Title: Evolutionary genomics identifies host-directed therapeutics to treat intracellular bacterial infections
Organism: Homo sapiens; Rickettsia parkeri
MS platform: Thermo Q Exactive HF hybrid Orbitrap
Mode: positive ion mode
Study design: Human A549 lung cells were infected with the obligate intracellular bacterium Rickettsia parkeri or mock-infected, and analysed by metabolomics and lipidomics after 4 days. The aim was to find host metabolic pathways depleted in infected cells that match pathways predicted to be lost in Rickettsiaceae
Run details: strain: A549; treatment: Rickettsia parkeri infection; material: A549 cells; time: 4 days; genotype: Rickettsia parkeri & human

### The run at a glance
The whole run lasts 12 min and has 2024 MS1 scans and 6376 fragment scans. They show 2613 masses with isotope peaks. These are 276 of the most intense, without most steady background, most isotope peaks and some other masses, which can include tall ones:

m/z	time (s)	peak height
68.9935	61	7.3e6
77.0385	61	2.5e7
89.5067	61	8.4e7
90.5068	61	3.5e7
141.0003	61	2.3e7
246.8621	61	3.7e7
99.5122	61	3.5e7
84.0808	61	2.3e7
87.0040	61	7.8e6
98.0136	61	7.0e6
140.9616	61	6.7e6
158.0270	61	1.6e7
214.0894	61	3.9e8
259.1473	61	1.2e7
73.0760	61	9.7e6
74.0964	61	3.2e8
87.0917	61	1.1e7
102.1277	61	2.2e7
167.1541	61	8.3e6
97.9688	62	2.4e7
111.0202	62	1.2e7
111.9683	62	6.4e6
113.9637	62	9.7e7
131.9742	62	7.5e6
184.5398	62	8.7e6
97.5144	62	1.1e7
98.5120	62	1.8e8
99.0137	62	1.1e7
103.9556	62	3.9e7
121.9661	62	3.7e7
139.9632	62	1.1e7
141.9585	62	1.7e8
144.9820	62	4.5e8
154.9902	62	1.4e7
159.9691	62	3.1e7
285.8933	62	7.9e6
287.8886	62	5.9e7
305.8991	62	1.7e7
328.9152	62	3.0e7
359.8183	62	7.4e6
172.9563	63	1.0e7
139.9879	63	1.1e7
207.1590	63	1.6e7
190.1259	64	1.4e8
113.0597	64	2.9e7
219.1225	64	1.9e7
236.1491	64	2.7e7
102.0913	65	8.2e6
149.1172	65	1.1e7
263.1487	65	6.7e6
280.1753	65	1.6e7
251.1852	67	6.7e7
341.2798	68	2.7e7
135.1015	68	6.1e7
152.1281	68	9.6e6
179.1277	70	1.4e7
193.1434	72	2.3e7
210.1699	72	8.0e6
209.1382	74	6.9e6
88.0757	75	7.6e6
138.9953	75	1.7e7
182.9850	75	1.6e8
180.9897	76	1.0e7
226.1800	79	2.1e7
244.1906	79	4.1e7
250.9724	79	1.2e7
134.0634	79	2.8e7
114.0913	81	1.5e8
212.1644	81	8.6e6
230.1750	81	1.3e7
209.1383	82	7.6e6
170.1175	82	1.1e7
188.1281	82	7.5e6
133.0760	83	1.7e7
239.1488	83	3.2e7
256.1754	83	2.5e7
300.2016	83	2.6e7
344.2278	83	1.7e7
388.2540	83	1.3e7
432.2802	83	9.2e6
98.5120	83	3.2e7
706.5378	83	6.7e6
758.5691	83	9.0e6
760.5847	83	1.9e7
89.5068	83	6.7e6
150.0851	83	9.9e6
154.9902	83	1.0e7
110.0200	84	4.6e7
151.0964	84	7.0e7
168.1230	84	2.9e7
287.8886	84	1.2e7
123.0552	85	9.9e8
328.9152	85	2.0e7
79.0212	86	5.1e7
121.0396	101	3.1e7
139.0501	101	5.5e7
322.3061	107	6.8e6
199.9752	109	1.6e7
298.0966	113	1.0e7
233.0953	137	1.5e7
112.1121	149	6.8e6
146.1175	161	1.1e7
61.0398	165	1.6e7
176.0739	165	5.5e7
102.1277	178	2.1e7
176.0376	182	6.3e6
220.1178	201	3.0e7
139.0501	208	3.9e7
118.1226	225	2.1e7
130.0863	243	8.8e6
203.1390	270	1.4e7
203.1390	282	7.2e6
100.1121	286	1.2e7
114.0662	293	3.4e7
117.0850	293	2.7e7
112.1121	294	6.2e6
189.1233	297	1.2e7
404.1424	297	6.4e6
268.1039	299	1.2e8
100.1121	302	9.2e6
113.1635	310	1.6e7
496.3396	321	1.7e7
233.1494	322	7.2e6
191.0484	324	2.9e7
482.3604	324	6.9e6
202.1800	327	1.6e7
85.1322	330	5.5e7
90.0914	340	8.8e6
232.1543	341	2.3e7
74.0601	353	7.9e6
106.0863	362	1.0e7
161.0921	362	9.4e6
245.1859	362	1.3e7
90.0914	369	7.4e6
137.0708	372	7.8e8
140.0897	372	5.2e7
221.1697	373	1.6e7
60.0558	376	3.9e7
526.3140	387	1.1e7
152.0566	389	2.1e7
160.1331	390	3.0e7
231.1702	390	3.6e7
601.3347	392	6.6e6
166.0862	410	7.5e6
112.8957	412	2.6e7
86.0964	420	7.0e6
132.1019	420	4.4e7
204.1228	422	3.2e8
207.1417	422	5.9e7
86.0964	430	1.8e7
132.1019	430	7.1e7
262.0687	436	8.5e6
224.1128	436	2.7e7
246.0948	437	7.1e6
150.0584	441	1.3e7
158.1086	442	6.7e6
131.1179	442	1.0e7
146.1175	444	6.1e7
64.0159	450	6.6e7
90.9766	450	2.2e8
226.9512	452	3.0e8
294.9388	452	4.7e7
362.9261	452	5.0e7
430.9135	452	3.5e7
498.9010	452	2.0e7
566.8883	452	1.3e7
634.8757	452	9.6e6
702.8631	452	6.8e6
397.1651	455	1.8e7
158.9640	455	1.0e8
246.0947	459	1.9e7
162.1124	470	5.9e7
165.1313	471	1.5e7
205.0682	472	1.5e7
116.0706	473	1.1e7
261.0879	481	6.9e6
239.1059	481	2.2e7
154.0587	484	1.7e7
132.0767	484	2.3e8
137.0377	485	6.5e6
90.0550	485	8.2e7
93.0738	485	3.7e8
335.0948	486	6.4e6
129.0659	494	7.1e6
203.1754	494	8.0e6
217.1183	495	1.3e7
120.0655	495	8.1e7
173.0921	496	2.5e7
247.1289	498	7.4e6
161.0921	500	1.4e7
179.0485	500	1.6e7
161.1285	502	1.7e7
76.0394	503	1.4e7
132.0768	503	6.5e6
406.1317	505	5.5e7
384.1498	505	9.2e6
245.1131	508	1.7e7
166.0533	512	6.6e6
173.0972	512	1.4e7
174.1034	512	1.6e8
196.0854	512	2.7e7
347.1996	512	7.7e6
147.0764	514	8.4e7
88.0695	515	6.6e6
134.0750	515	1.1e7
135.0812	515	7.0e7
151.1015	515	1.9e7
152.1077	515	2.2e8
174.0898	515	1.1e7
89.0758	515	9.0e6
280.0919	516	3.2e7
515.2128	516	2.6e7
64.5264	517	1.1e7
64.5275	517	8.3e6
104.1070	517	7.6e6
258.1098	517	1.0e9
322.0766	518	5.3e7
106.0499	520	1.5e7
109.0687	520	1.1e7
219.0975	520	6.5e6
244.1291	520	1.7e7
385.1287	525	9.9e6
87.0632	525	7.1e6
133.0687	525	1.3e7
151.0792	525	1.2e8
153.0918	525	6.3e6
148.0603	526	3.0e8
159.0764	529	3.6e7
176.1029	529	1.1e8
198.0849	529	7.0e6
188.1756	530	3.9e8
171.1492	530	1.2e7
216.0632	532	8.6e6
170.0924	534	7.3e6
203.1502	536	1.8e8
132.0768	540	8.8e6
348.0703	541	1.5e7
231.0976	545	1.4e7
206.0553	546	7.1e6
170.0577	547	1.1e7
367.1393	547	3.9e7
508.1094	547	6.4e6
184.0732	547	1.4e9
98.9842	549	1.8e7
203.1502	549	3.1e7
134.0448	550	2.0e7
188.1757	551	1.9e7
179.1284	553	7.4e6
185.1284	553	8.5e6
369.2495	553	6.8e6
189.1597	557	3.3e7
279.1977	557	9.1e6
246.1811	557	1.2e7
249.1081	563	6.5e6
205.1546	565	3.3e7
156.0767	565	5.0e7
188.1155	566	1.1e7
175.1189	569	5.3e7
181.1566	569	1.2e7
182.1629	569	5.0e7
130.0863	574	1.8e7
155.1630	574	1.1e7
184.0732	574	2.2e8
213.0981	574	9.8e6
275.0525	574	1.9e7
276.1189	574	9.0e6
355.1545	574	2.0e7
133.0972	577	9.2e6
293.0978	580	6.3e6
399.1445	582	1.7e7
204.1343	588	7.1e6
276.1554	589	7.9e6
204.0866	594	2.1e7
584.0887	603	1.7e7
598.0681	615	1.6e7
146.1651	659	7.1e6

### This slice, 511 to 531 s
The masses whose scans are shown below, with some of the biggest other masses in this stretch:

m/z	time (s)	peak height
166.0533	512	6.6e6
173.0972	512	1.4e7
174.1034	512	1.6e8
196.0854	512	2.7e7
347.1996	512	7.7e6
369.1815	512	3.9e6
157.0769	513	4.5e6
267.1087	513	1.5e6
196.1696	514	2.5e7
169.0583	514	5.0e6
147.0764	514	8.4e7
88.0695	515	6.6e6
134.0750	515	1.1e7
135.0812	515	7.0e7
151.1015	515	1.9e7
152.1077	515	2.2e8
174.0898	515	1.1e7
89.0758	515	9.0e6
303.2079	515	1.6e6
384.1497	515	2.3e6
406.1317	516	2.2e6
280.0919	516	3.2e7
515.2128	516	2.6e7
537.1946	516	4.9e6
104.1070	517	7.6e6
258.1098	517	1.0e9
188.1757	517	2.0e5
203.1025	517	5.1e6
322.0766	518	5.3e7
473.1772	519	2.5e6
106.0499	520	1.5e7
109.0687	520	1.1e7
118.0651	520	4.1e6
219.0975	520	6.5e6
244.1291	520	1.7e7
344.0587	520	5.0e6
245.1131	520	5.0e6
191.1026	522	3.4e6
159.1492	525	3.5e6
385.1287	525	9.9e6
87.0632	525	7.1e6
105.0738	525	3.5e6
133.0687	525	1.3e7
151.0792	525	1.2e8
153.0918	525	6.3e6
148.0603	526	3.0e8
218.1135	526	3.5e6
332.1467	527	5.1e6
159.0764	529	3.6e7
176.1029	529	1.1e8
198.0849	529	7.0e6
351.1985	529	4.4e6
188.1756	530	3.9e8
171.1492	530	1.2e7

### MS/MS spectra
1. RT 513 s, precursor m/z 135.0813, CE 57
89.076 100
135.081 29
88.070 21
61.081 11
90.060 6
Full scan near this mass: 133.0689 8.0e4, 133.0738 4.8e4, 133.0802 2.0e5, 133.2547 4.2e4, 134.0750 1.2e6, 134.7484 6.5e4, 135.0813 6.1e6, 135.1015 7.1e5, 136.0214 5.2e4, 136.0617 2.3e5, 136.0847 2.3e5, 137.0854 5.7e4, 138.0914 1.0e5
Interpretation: Precursor loses CH2O2 to 89.076, C2H2O3 to 61.081.

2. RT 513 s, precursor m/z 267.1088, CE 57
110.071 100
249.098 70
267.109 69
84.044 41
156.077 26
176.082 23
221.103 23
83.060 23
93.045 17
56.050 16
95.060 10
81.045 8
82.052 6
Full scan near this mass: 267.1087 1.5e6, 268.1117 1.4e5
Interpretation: [M+H]+ of C11H14N4O4; a weak lead is O=C1CCC(C(=O)NC(Cc2cnc[nH]2)C(=O)O)N1 or something close to it. Estimated probability 0.62. Likely class: Carboxylic acids and derivatives.
Peaks: 56.050 = C3H6N+; 81.045 = C4H5N2+; 83.060 = C4H7N2+; 84.044 = C4H6NO+; 93.045 = C5H5N2+; 95.060 = C5H7N2+; 110.071 = C5H8N3+; 156.077 = C6H10N3O2+; 176.082 = C9H10N3O+ loss of C2H5NO3; 221.103 = C10H13N4O2+ loss of CH2O2; 249.098 = C11H13N4O3+ loss of H2O; 267.109 = C11H15N4O4+ precursor

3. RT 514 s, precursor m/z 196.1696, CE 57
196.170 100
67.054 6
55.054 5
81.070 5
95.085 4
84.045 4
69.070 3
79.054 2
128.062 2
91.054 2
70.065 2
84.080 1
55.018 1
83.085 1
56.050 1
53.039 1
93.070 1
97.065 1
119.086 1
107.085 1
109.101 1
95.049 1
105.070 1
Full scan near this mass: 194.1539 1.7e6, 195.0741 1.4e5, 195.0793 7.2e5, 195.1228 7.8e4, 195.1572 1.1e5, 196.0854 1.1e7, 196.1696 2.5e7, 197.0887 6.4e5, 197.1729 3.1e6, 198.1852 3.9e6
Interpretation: Likely formula C12H21NO ([M+H]+, ion C12H22NO+). Estimated probability 0.74.
Chance of each structure for C12H21NO [M+H]+: 16% 5-[(E)-oct-1-enyl]pyrrolidin-2-one, CCCCCCC=CC1CCC(=O)N1; 84% not listed
Peaks: 53.039 = C4H5+; 55.018 = C3H3O+; 55.054 = C4H7+; 56.050 = C3H6N+; 67.054 = C5H7+; 69.070 = C5H9+; 70.065 = C4H8N+; 79.054 = C6H7+; 81.070 = C6H9+; 83.085 = C6H11+; 84.045 = C4H6NO+; 84.080 = C5H10N+; 91.054 = C7H7+; 93.070 = C7H9+; 95.049 = C6H7O+; 95.085 = C7H11+; 97.065 = C6H9O+ loss of C6H13N; 105.070 = C8H9+; 107.085 = C8H11+ loss of C4H11NO; 109.101 = C8H13+ loss of C4H9NO; 119.086 = C9H11+; 196.170 = C12H22NO+ precursor

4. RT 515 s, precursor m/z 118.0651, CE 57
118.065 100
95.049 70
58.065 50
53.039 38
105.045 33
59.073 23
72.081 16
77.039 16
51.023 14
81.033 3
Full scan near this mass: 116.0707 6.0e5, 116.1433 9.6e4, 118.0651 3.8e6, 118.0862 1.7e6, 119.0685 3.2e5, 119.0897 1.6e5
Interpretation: Ion formula C8H8N+; adduct and structure open.

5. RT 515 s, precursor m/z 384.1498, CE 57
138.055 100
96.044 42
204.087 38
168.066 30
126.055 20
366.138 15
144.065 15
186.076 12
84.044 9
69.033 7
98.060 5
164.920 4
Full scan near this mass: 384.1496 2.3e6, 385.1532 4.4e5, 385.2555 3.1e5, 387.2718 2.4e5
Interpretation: Putatively Gal.beta.1-4GlcNAc (C14H25NO11, [M+H]+): O(C1OC(CO)C(O)C(O)C1O)C1C(CO)OC(O)C(NC(C)=O)C1O Isomers are not excluded.
Peaks: 69.033 = C4H5O+; 84.044 = C4H6NO+; 96.044 = C5H6NO+; 98.060 = C5H8NO+; 126.055 = C6H8NO2+; 138.055 = C7H8NO2+; 144.065 = C6H10NO3+; 168.066 = C8H10NO3+; 186.076 = C8H12NO4+; 204.087 = C8H14NO5+

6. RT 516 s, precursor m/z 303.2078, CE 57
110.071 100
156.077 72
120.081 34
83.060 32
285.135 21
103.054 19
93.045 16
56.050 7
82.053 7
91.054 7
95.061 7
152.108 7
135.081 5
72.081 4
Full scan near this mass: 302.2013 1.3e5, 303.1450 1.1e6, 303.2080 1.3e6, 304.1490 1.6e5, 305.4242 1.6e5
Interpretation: Small ions: 120.081 C8H10N+, 110.071 C5H8N3+, 103.054 C8H7+, 95.061 C5H7N2+, 93.045 C5H5N2+, 91.054 C7H7+, 83.060 C4H7N2+, 56.050 C3H6N+. Commonly read as 120.081 (phenylalanine immonium), 110.071 (histidine immonium), though other structures fit.

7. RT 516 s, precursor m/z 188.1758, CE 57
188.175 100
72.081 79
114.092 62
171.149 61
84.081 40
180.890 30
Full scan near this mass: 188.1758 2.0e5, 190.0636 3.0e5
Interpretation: Likely formula C9H21N3O ([M+H]+, ion C9H22N3O+). Estimated probability 1.00.
Chance of each structure for C9H21N3O [M+H]+: 26% N8-Acetylspermidine, CC(=O)NCCCCNCCCN; 14% N1-Acetylspermidine, CC(=O)NCCCNCCCCN; 60% not listed
Peaks: 72.081 = C4H10N+; 84.081 = C5H10N+; 114.092 = C6H12NO+ loss of C3H10N2; 171.149 = C9H19N2O+ loss of NH3; 188.175 = C9H22N3O+ precursor

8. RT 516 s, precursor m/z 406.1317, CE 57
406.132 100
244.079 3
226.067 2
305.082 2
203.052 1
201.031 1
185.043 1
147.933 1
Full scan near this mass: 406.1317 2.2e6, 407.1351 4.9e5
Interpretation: Likely formula C14H25NO11 ([M+Na]+, ion C14H25NNaO11+). Estimated probability 0.94.
Chance of each structure for C14H25NO11 [M+Na]+: 17% Glycan Lacto-N-biose, CC(=O)NC1C(O)OC(CO)C(O)C1OC1OC(CO)C(O)C(O)C1O; 8% CC(=O)NC1C(CO)OC(O)C(O)C1OC1OC(CO)C(O)C(O)C1O; 7% CC(=O)NC1C(O)OC(CO)C(O)C1OC1(CO)OC(CO)C(O)C1O; 5% GlcNAcbeta1-3Galbeta, CC(=O)NC1C(OC2C(O)C(O)OC(CO)C2O)OC(CO)C(O)C1O; 4% Gal.beta.1-4GlcNAc, CC(=O)NC1C(O)OC(CO)C(OC2OC(CO)C(O)C(O)C2O)C1O; 59% not listed
Peaks: 203.052 = C6H12NaO6+; 244.079 = C8H15NNaO6+; 406.132 = C14H25NNaO11+ precursor

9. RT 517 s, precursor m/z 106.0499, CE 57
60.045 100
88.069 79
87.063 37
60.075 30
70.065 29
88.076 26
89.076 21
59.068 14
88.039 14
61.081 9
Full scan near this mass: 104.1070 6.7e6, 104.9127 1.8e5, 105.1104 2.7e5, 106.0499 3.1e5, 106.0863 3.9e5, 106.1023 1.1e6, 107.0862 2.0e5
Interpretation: Likely formula C3H7NO3 ([M+H]+, ion C3H8NO3+). Much of the strong signal is not assigned to this ion. The spectrum may be mixed.

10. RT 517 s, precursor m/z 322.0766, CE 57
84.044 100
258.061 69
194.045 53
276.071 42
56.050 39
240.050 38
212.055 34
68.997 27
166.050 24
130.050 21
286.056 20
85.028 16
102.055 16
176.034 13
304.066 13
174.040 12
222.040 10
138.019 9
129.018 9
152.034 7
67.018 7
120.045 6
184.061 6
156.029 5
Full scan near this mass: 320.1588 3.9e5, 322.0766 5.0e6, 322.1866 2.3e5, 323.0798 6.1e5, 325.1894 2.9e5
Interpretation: Ion formula C11H16NO10+; adduct and structure open. Estimated probability 1.00. Likely class: Carboxylic acids and derivatives.
Peaks: 56.050 = C3H6N+; 67.018 = C4H3O+; 68.997 = C3HO2+; 84.044 = C4H6NO+; 85.028 = C4H5O2+; 102.055 = C4H8NO2+; 120.045 = C7H6NO+; 129.018 = C5H5O4+; 130.050 = C5H8NO3+; 138.019 = C6H4NO3+; 152.034 = C7H6NO3+; 156.029 = C6H6NO4+; 166.050 = C8H8NO3+; 174.040 = C6H8NO5+; 176.034 = C9H6NO3+; 184.061 = C8H10NO4+; 194.045 = C9H8NO4+; 212.055 = C9H10NO5+; 222.040 = C10H8NO5+; 240.050 = C10H10NO6+; 258.061 = C10H12NO7+ loss of CH2O2 + H2O; 276.071 = C10H14NO8+ loss of CH2O2; 286.056 = C11H12NO8+ loss of 2 H2O; 304.066 = C11H14NO9+ loss of H2O

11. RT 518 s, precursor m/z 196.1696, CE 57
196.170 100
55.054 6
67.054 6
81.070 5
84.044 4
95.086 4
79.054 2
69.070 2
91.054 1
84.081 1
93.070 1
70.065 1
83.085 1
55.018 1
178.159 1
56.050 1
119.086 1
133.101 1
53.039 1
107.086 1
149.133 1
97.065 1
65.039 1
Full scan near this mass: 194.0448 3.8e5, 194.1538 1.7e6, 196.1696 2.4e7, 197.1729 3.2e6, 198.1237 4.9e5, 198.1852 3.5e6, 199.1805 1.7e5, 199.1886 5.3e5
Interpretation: Likely formula C12H21NO ([M+H]+, ion C12H22NO+). Estimated probability 0.75.
Chance of each structure for C12H21NO [M+H]+: 16% 5-[(E)-oct-1-enyl]pyrrolidin-2-one, CCCCCCC=CC1CCC(=O)N1; 84% not listed
Peaks: 53.039 = C4H5+; 55.018 = C3H3O+; 55.054 = C4H7+; 56.050 = C3H6N+; 65.039 = C5H5+; 67.054 = C5H7+; 69.070 = C5H9+; 70.065 = C4H8N+; 79.054 = C6H7+; 81.070 = C6H9+; 83.085 = C6H11+; 84.044 = C4H6NO+; 84.081 = C5H10N+; 91.054 = C7H7+; 93.070 = C7H9+; 95.086 = C7H11+; 97.065 = C6H9O+ loss of C6H13N; 107.086 = C8H11+ loss of C4H11NO; 119.086 = C9H11+; 133.101 = C10H13+; 149.133 = C11H17+ loss of CH5NO; 178.159 = C12H20N+ loss of H2O; 196.170 = C12H22NO+ precursor

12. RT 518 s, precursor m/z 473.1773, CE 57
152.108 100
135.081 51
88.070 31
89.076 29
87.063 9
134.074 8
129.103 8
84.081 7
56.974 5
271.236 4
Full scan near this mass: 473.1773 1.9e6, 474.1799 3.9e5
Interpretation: Small ions: 129.103 C6H13N2O+, 84.081 C5H10N+.

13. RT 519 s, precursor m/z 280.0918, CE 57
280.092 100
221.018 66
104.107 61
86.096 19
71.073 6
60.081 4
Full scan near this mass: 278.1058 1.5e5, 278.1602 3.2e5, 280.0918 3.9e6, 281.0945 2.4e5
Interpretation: [M+Na]+ of Glycero-3-phosphocholine (C8H20NO6P); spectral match. C[N+](C)(C)CCOP(=O)([O-])OCC(O)CO.
Peaks: 60.081 = C3H10N+ protonated trimethylamine; 86.096 = C5H12N+; 104.107 = C5H14NO+ choline; 221.018 = C5H11NaO6P+ from *CCOP(=O)([O-])OCC(O)CO; 280.092 = C8H20NNaO6P+ precursor

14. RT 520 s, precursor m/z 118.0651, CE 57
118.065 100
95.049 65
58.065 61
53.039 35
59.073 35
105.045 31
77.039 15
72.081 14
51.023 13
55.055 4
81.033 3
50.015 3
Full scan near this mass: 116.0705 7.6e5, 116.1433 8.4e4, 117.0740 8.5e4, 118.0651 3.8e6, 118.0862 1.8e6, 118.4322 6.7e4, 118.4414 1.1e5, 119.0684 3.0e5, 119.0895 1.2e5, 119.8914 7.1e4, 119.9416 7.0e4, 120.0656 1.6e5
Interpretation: Ion formula C8H8N+; adduct and structure open.

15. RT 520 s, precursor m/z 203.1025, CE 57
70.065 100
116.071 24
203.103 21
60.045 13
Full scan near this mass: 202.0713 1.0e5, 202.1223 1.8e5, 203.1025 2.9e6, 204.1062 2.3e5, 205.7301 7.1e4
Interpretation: Likely Ser-Pro, NC(CO)C(=O)N1CCCC1C(=O)O or a close isomer (C8H14N2O4, [M+H]+). Estimated probability 0.70.
Peaks: 60.045 = C2H6NO+; 70.065 = C4H8N+; 116.071 = C5H10NO2+ loss of C3H5NO2; 203.103 = C8H15N2O4+ precursor

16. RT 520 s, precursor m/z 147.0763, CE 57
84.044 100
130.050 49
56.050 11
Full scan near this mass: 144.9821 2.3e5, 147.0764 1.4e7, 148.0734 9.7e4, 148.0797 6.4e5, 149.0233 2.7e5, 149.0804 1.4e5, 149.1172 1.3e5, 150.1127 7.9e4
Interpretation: Putatively Glutamine (C5H10N2O3, [M+H]+): OC(=N)CCC(N)C(=O)O.
Peaks: 56.050 = C3H6N+ loss of C2H5NO3; 84.044 = C4H6NO+ loss of CH5NO2; 130.050 = C5H8NO3+ loss of NH3

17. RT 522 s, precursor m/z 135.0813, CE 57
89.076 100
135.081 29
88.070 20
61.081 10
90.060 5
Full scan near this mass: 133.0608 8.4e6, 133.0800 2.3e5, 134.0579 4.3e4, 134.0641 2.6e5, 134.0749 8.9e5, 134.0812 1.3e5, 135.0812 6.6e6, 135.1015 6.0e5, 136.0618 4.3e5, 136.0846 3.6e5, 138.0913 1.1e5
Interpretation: Precursor loses CH2O2 to 89.076, C2H2O3 to 61.081.

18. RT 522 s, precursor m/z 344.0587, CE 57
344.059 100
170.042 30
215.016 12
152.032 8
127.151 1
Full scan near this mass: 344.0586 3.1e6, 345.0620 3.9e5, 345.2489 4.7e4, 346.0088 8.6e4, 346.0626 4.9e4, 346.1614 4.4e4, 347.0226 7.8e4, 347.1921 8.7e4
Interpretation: Likely formula C11H15NO10 ([M+Na]+, ion C11H15NNaO10+). Estimated probability 0.96.
Chance of each structure for C11H15NO10 [M+Na]+: 16% O=C(O)CCC(NC(=O)CC(O)(CC(=O)O)C(=O)O)C(=O)O; 5% O=C(O)CCC(NC(=O)C(O)(CC(=O)O)CC(=O)O)C(=O)O; 5% NC(CCC(=O)OC(CC(=O)O)(CC(=O)O)C(=O)O)C(=O)O; 4% NC(CCC(=O)O)C(=O)OC(CC(=O)O)(CC(=O)O)C(=O)O; 70% not listed
Peaks: 152.032 = C5H7NNaO3+; 170.042 = C5H9NNaO4+; 215.016 = C6H8NaO7+; 344.059 = C11H15NNaO10+ precursor

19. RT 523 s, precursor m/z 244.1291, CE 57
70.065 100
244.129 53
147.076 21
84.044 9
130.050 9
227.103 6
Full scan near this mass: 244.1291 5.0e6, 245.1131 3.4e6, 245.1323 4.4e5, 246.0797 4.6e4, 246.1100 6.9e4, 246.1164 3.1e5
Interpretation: Likely Pro-Gln, NC(=O)CCC(NC(=O)C1CCCN1)C(=O)O or a close isomer (C10H17N3O4, [M+H]+). Estimated probability 0.84.
Peaks: 70.065 = C4H8N+; 84.044 = C4H6NO+; 130.050 = C5H8NO3+; 147.076 = C5H11N2O3+ loss of C5H7NO; 227.103 = C10H15N2O4+ loss of NH3; 244.129 = C10H18N3O4+ precursor

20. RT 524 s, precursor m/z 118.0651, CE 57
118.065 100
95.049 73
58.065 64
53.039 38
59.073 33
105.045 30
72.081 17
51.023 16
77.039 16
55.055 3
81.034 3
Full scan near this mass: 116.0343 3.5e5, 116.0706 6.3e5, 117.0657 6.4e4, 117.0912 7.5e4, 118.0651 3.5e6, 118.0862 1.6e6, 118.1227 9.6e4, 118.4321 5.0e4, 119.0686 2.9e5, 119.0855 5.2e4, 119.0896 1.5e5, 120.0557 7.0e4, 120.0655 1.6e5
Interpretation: Ion formula C8H8N+; adduct and structure open.

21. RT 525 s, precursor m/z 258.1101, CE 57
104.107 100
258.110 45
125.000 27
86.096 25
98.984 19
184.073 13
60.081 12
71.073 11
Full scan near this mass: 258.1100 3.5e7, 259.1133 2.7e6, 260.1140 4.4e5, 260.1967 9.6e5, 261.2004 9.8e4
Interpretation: Appears at about the same time as scan 13, and the two masses fit one molecule, C8H20NO6P, as [M+Na]+ there and [M+H]+ here. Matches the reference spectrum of Glycero-3-phosphocholine. Formula C8H20NO6P, ion [M+H]+, structure C[N+](C)(C)CCOP(=O)([O-])OCC(O)CO.
Peaks: 60.081 = C3H10N+; 86.096 = C5H12N+; 98.984 = H4O4P+; 104.107 = C5H14NO+; 125.000 = C2H6O4P+; 184.073 = C5H15NO4P+ loss of C3H6O2; 258.110 = C8H21NO6P+ precursor

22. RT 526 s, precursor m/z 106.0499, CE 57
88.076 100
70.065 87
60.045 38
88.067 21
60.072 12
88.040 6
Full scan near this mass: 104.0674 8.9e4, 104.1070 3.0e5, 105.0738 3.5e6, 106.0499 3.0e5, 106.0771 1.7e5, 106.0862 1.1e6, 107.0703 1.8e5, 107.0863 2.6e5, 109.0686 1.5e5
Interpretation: Likely formula C3H7NO3 ([M+H]+, ion C3H8NO3+). Much of the strong signal is not assigned to this ion. The spectrum may be mixed.

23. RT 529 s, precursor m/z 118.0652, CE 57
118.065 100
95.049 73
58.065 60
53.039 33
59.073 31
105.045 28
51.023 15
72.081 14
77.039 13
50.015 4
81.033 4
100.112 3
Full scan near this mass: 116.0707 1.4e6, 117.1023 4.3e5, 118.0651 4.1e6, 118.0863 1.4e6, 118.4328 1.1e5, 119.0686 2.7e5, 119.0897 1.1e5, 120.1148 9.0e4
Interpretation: Ion formula C8H8N+; adduct and structure open.

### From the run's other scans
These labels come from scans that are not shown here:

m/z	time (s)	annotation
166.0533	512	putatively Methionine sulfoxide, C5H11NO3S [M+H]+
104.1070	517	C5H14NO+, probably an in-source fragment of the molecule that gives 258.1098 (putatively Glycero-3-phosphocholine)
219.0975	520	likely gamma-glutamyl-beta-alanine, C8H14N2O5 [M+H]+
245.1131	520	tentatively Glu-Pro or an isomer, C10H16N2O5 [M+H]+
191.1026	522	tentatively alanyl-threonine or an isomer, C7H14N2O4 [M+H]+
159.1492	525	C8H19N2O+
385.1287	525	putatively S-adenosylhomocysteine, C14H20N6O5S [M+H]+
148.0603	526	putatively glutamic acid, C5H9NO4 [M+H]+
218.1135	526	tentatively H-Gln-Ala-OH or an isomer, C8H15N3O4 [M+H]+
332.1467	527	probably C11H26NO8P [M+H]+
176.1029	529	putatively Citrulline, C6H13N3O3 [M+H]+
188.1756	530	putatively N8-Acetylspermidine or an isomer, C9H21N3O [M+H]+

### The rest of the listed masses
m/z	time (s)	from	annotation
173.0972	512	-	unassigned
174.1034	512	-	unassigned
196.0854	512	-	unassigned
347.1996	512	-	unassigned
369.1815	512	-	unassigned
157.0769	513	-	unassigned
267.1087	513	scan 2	tentatively O=C1CCC(C(=O)NC(Cc2cnc[nH]2)C(=O)O)N1 or an isomer, C11H14N4O4 [M+H]+
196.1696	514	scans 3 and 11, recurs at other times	probably C12H21NO [M+H]+ (perhaps background, or a peak's tail)
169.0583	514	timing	probably [M+Na]+ of the molecule that gives 147.0764 (putatively Glutamine)
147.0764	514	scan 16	putatively Glutamine, C5H10N2O3 [M+H]+
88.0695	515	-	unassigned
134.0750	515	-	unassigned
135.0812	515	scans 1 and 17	unassigned
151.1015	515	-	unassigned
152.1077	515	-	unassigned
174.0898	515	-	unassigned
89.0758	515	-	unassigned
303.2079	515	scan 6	unassigned
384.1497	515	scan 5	putatively Gal.beta.1-4GlcNAc or an isomer, C14H25NO11 [M+H]+
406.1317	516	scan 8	probably C14H25NO11 [M+Na]+
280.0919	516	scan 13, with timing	probably [M+Na]+ of the molecule that gives 258.1098 (putatively Glycero-3-phosphocholine)
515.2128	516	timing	probably [2M+H]+ of the molecule that gives 258.1098 (putatively Glycero-3-phosphocholine)
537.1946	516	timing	probably [2M+Na]+ of the molecule that gives 258.1098 (putatively Glycero-3-phosphocholine)
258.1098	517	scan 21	putatively Glycero-3-phosphocholine, C8H20NO6P [M+H]+
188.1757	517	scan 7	probably C9H21N3O [M+H]+
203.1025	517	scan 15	likely Ser-Pro or an isomer, C8H14N2O4 [M+H]+
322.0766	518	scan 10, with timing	probably [M+H]+ of the molecule that gives 344.0587 (C11H15NO10)
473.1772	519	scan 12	unassigned
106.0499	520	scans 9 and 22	probably C3H7NO3 [M+H]+ (the spectrum may be mixed)
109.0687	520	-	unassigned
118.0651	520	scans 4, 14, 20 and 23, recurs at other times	probably C8H8N+ (perhaps background, or a peak's tail)
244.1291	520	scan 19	likely Pro-Gln or an isomer, C10H17N3O4 [M+H]+
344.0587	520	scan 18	probably C11H15NO10 [M+Na]+
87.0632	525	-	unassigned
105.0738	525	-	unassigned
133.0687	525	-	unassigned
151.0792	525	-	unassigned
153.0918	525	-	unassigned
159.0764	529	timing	probably [M+H-NH3]+ of the molecule that gives 176.1029 (putatively Citrulline)
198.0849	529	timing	probably [M+Na]+ of the molecule that gives 176.1029 (putatively Citrulline)
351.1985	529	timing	probably [2M+H]+ of the molecule that gives 176.1029 (putatively Citrulline)
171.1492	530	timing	probably [M+H-NH3]+ of the molecule that gives 188.1756 (putatively N8-Acetylspermidine or an isomer)

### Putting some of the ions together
- At 514 s, 2 masses probably come from one molecule, putatively Glutamine (C5H10N2O3): 147.0764 [M+H]+ and 169.0583 [M+Na]+.
- At 517 s, 5 masses probably come from one molecule, putatively Glycero-3-phosphocholine (C8H20NO6P): 258.1098 [M+H]+, 280.0919 [M+Na]+, 515.2128 [2M+H]+, 537.1946 [2M+Na]+ and 104.1070 fragment.
- At 520 s, 2 masses probably come from one molecule, C11H15NO10: 344.0587 [M+Na]+ and 322.0766 [M+H]+.
- At 529 s, 4 masses probably come from one molecule, putatively Citrulline (C6H13N3O3): 176.1029 [M+H]+, 198.0849 [M+Na]+, 351.1985 [2M+H]+ and 159.0764 [M+H-NH3]+.
- At 530 s, 2 masses probably come from one molecule, putatively N8-Acetylspermidine or an isomer (C9H21N3O): 188.1756 [M+H]+ and 171.1492 [M+H-NH3]+.